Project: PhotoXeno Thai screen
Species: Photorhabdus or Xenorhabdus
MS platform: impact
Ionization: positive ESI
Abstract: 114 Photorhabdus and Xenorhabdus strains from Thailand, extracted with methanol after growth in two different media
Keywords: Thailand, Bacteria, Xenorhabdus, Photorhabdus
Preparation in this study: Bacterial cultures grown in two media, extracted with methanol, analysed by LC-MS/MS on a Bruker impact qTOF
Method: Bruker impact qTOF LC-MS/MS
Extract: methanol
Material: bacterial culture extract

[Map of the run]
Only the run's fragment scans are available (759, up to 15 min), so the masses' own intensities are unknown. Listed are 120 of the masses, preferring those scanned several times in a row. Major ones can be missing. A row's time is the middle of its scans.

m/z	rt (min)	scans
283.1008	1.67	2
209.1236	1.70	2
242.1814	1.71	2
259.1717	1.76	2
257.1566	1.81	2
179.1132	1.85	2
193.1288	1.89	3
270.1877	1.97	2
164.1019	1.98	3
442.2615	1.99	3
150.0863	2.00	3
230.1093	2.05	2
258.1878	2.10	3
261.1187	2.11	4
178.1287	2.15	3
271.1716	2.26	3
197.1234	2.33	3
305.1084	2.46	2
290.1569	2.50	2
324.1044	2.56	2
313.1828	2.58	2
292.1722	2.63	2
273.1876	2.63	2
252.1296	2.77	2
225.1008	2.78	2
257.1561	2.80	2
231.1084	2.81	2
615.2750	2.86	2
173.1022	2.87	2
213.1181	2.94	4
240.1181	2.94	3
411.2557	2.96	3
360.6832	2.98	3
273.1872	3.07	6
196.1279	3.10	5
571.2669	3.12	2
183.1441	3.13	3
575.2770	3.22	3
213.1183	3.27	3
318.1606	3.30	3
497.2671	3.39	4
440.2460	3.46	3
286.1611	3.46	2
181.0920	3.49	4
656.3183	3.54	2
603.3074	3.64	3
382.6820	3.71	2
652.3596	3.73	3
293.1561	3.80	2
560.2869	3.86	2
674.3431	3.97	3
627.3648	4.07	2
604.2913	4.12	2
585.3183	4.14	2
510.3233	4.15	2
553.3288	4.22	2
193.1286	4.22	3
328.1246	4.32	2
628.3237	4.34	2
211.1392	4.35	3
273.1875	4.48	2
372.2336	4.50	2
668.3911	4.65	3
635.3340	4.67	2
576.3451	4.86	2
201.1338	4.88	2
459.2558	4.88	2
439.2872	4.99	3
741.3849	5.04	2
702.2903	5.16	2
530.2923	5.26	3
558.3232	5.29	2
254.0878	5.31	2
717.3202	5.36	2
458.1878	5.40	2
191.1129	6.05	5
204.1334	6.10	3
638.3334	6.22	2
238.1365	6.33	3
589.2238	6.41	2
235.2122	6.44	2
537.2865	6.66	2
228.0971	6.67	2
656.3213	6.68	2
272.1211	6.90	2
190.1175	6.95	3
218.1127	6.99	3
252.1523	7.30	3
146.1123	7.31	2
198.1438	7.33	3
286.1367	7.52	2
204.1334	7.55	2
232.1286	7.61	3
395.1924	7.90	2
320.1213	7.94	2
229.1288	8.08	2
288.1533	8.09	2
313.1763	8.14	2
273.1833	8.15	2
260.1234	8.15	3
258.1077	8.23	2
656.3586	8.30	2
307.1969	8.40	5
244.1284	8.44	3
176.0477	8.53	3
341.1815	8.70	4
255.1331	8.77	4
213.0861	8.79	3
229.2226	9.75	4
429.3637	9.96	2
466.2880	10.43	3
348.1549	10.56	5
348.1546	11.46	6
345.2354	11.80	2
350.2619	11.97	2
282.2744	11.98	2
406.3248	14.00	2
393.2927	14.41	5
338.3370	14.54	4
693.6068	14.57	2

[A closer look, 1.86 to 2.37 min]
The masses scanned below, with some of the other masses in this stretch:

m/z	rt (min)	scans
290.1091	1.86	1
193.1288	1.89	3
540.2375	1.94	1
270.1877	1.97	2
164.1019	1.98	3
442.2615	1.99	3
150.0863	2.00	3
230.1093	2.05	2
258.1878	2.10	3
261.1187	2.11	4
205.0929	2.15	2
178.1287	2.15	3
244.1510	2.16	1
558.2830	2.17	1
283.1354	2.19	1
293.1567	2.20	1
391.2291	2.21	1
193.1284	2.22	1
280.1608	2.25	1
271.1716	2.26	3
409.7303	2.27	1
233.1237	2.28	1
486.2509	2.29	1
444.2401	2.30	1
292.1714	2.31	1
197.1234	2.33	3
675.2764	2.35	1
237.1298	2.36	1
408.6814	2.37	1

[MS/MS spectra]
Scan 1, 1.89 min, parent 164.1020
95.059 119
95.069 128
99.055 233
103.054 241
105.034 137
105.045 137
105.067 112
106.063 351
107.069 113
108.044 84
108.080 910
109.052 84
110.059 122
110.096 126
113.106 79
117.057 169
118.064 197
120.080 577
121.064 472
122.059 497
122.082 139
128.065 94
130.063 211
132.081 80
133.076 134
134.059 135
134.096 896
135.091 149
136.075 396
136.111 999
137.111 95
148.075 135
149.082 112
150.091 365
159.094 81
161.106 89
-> Fragments with one fitting formula: 113.106 C6H13N2+. Formula: undetermined. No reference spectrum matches.

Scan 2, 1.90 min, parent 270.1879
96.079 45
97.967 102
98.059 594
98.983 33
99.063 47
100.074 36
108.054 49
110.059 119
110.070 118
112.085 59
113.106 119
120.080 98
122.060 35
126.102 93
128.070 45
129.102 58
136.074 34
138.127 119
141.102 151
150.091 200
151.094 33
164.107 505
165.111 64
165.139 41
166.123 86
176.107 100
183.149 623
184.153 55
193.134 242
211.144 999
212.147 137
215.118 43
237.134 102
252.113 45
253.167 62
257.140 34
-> Tentatively cyclo(L-Leu-Arg), CC(C)CC1NC(=O)C(CCCNC(=N)N)NC1=O or a related isomer (C12H23N5O2, [M+H]+). Class: Carboxylic acids and derivatives.
Peaks: m/z 96.079 C6H10N+; m/z 98.059 C5H8NO+; m/z 108.054 C5H6N3+; m/z 110.059 C6H8NO+; m/z 110.070 C5H8N3+; m/z 112.085 C5H10N3+; m/z 113.106 C6H13N2+; m/z 126.102 C6H12N3+; m/z 128.070 C6H10NO2+; m/z 129.102 C6H13N2O+; m/z 138.127 C9H16N+; m/z 141.102 C7H13N2O+; m/z 150.091 C9H12NO+; m/z 164.107 C10H14NO+; m/z 165.139 C10H17N2+; m/z 166.123 C10H16NO+; m/z 183.149 C10H19N2O+ (loss of C2H5N3O); m/z 193.134 C11H17N2O+ (loss of CH7N3O); m/z 211.144 C11H19N2O2+ (loss of CH5N3); m/z 253.167 C12H21N4O2+ (loss of NH3)

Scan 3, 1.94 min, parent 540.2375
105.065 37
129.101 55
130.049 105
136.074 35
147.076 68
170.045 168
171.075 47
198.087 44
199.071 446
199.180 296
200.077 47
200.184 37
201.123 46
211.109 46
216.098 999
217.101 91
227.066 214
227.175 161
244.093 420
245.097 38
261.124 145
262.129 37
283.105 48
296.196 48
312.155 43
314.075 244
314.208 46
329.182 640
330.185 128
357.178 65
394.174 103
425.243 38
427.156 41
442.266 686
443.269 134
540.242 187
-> Likely formula C20H38N5O10P ([M+H]+, ion C20H39N5O10P+).
Peaks: m/z 129.101 C6H13N2O+; m/z 130.049 C5H8NO3+; m/z 147.076 C5H11N2O3+; m/z 199.180 C11H23N2O+; m/z 227.175 C12H23N2O2+; m/z 314.075 C8H17N3O8P+; m/z 442.266 C20H36N5O6+ (loss of H3PO4); m/z 540.242 precursor

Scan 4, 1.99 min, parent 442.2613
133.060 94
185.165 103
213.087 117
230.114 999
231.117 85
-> Likely formula C20H35N5O6 ([M+H]+, ion C20H36N5O6+).
Possible structures for C20H35N5O6 [M+H]+ (probability): 0.10 CCC(C)C(N)C(=O)NC(C(=O)N1CCCC1C(=O)NC(CC(N)=O)C(=O)O)C(C)C (in silico); 0.07 CC(C)CC(N)C(=O)NC(C(=O)N1CCCC1C(=O)NC(CC(N)=O)C(=O)O)C(C)C (in silico); 0.83 something else
Peaks: m/z 133.060 C4H9N2O3+; m/z 185.165 C10H21N2O+; m/z 213.087 C9H13N2O4+

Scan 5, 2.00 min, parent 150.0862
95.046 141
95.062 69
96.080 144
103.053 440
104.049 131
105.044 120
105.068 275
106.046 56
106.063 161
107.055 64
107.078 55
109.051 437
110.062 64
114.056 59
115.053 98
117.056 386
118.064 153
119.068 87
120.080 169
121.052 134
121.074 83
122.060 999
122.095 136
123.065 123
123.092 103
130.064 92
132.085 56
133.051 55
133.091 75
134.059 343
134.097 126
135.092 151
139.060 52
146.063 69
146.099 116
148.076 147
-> Fragments with one fitting formula: 119.068 C5H11O3+. Formula: undetermined. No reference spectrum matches.

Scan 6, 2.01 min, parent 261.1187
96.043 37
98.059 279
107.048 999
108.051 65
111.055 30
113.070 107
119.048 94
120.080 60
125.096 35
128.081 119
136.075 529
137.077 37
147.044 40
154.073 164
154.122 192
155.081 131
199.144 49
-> Likely cyclo(tyrosyl-prolyl), O=C1NC(Cc2ccc(O)cc2)C(=O)N2CCCC12 or a close isomer (C14H16N2O3, [M+H]+). Class: Carboxylic acids and derivatives.
Peaks: m/z 98.059 C5H8NO+; m/z 107.048 C7H7O+; m/z 113.070 C5H9N2O+; m/z 119.048 C8H7O+; m/z 136.075 C8H10NO+; m/z 155.081 C7H11N2O2+

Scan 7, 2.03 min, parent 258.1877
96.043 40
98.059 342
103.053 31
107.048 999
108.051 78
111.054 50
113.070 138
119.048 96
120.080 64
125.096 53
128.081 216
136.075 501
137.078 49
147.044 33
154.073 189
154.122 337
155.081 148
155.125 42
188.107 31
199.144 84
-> Formula candidates: C14H28NOS+, score 0.15. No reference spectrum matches.

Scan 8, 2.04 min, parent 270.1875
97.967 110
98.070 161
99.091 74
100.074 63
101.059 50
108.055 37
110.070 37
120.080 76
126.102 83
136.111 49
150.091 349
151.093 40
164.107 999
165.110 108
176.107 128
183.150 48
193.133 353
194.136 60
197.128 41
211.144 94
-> Likely formula C12H23N5O2 ([M+H]+, ion C12H24N5O2+). A better scan would help confirm this.
Possible structures for C12H23N5O2 [M+H]+ (probability): 0.44 cyclo(L-Leu-Arg), CC(C)CC1NC(=O)C(CCCNC(=N)N)NC1=O; 0.04 CCC(C)C1NC(=O)C(CCCNC(=N)N)NC1=O (in silico); 0.52 something else
Peaks: m/z 98.070 C4H8N3+; m/z 99.091 C5H11N2+; m/z 100.074 C5H10NO+; m/z 101.059 C5H9O2+; m/z 126.102 C6H12N3+; m/z 136.111 C9H14N+; m/z 150.091 C9H12NO+; m/z 164.107 C10H14NO+; m/z 183.150 C10H19N2O+ (loss of C2H5N3O); m/z 193.133 C11H17N2O+ (loss of CH7N3O); m/z 197.128 C10H17N2O2+ (loss of C2H7N3); m/z 211.144 C11H19N2O2+ (loss of CH5N3)

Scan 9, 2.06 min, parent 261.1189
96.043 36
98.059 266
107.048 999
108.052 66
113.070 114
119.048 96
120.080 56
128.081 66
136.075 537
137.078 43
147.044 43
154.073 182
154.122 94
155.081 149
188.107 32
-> Likely cyclo(tyrosyl-prolyl), O=C1NC(Cc2ccc(O)cc2)C(=O)N2CCCC12 or a close isomer (C14H16N2O3, [M+H]+). Class: Carboxylic acids and derivatives.
Peaks: m/z 98.059 C5H8NO+; m/z 107.048 C7H7O+; m/z 113.070 C5H9N2O+; m/z 119.048 C8H7O+; m/z 136.075 C8H10NO+; m/z 147.044 C9H7O2+; m/z 155.081 C7H11N2O2+

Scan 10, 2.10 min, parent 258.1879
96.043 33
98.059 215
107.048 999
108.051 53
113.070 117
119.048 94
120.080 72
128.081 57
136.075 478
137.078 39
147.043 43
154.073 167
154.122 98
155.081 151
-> Formula candidates: C14H28NOS+, score 0.16. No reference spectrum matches.

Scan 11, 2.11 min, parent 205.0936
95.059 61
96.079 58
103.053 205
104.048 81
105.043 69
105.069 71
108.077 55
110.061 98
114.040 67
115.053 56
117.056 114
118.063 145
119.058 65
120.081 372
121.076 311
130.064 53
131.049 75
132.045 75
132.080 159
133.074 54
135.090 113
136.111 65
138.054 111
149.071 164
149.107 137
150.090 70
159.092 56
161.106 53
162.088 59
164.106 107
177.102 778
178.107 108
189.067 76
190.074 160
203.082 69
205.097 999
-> Likely formula C11H12N2O2 ([M+H]+, ion C11H13N2O2+).
Peaks: m/z 95.059 C5H7N2+; m/z 96.079 C6H10N+; m/z 103.053 C8H7+; m/z 104.048 C7H6N+; m/z 105.043 C6H5N2+; m/z 105.069 C8H9+; m/z 110.061 C6H8NO+ (loss of C5H5NO); m/z 115.053 C9H7+ (loss of C2H6N2O2); m/z 118.063 C8H8N+ (loss of C3H5NO2); m/z 119.058 C7H7N2+ (loss of C4H6O2); m/z 121.076 C7H9N2+ (loss of C4H4O2); m/z 130.064 C9H8N+ (loss of C2H5NO2); m/z 131.049 C9H7O+ (loss of C2H6N2O); m/z 132.045 C8H6NO+ (loss of C3H7NO); m/z 132.080 C9H10N+ (loss of C2H3NO2); m/z 133.074 C8H9N2+ (loss of C3H4O2); m/z 135.090 C8H11N2+ (loss of C3H2O2); m/z 138.054 C7H8NO2+ (loss of C4H5N); m/z 149.071 C8H9N2O+ (loss of C3H4O); m/z 149.107 C9H13N2+ (loss of C2O2); m/z 150.090 C9H12NO+ (loss of C2HNO); m/z 159.092 C10H11N2+ (loss of CH2O2); m/z 161.106 C10H13N2+ (loss of CO2); m/z 177.102 C10H13N2O+ (loss of CO); m/z 205.097 precursor

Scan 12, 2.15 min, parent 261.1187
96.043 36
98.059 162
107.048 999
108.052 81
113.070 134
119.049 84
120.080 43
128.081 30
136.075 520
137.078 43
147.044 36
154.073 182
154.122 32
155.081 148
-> Likely cyclo(tyrosyl-prolyl), O=C1NC(Cc2ccc(O)cc2)C(=O)N2CCCC12 or a close isomer (C14H16N2O3, [M+H]+). Class: Carboxylic acids and derivatives.
Peaks: m/z 98.059 C5H8NO+; m/z 107.048 C7H7O+; m/z 113.070 C5H9N2O+; m/z 119.049 C8H7O+; m/z 136.075 C8H10NO+; m/z 155.081 C7H11N2O2+

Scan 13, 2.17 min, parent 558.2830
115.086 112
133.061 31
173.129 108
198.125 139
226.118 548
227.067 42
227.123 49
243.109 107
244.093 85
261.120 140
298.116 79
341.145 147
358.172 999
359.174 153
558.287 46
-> Likely formula C23H39N7O9 ([M+H]+, ion C23H40N7O9+). Class: Polypeptides.
Possible structures for C23H39N7O9 [M+H]+ (probability): 0.16 CC(C)CC(NC(=O)C(N)CO)C(=O)N1CCCC1C(=O)NC(CCC(N)=O)C(=O)NC(CC(N)=O)C(=O)O; 0.09 CCC(C)C(NC(=O)C(N)CO)C(=O)N1CCCC1C(=O)NC(CCC(N)=O)C(=O)NC(CC(N)=O)C(=O)O (in silico); 0.75 something else
Peaks: m/z 115.086 C5H11N2O+; m/z 173.129 C8H17N2O2+; m/z 226.118 C10H16N3O3+; m/z 298.116 C16H16N3O3+; m/z 341.145 C14H21N4O6+; m/z 358.172 C14H24N5O6+; m/z 558.287 precursor

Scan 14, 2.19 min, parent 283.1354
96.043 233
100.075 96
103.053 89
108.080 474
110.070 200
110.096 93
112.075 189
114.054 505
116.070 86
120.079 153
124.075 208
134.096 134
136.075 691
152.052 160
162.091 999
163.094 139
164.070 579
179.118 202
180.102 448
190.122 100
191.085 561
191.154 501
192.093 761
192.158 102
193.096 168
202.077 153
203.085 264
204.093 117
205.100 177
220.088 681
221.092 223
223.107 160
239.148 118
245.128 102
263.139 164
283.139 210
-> Mass differences fit CO2 to 239.148. Fragments with one fitting formula: 116.070 C5H10NO2+. Formula: undetermined. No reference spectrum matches.

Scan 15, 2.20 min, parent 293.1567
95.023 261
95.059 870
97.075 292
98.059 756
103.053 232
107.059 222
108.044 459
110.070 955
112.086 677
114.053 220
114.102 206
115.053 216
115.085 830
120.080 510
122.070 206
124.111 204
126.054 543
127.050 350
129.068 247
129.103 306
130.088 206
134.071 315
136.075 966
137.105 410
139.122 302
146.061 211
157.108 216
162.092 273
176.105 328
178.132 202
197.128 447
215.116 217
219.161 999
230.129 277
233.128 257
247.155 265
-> Fragments with one fitting formula: 115.085 C5H11N2O+. Formula candidates: C14H21N4O3+, score 0.18. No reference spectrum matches.

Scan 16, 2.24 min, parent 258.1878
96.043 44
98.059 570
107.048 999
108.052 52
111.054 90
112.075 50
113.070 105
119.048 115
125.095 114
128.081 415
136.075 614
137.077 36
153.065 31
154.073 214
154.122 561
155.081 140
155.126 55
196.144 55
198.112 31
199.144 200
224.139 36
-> Formula candidates: C14H28NOS+, score 0.16. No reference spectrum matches.

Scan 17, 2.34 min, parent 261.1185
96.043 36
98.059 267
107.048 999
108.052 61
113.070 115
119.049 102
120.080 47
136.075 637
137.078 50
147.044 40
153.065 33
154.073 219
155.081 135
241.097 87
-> Likely cyclo(tyrosyl-prolyl), O=C1NC(Cc2ccc(O)cc2)C(=O)N2CCCC12 or a close isomer (C14H16N2O3, [M+H]+). Class: Carboxylic acids and derivatives.
Peaks: m/z 98.059 C5H8NO+; m/z 107.048 C7H7O+; m/z 113.070 C5H9N2O+; m/z 119.049 C8H7O+; m/z 136.075 C8H10NO+; m/z 155.081 C7H11N2O2+

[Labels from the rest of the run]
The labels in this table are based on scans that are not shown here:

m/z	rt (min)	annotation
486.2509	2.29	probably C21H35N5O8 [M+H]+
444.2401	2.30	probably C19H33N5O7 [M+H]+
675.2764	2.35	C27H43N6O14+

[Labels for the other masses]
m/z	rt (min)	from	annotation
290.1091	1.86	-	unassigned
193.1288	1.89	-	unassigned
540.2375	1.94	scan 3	probably C20H38N5O10P [M+H]+
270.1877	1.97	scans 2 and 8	tentatively cyclo(L-Leu-Arg) or an isomer, C12H23N5O2 [M+H]+
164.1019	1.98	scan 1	unassigned
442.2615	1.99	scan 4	probably C20H35N5O6 [M+H]+
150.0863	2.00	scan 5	unassigned
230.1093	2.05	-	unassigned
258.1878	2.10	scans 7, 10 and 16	unassigned
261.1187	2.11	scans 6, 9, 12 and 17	likely cyclo(tyrosyl-prolyl) or an isomer, C14H16N2O3 [M+H]+
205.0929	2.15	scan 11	probably C11H12N2O2 [M+H]+
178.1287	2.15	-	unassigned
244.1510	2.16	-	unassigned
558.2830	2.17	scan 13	probably C23H39N7O9 [M+H]+
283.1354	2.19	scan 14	unassigned
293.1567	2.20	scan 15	unassigned
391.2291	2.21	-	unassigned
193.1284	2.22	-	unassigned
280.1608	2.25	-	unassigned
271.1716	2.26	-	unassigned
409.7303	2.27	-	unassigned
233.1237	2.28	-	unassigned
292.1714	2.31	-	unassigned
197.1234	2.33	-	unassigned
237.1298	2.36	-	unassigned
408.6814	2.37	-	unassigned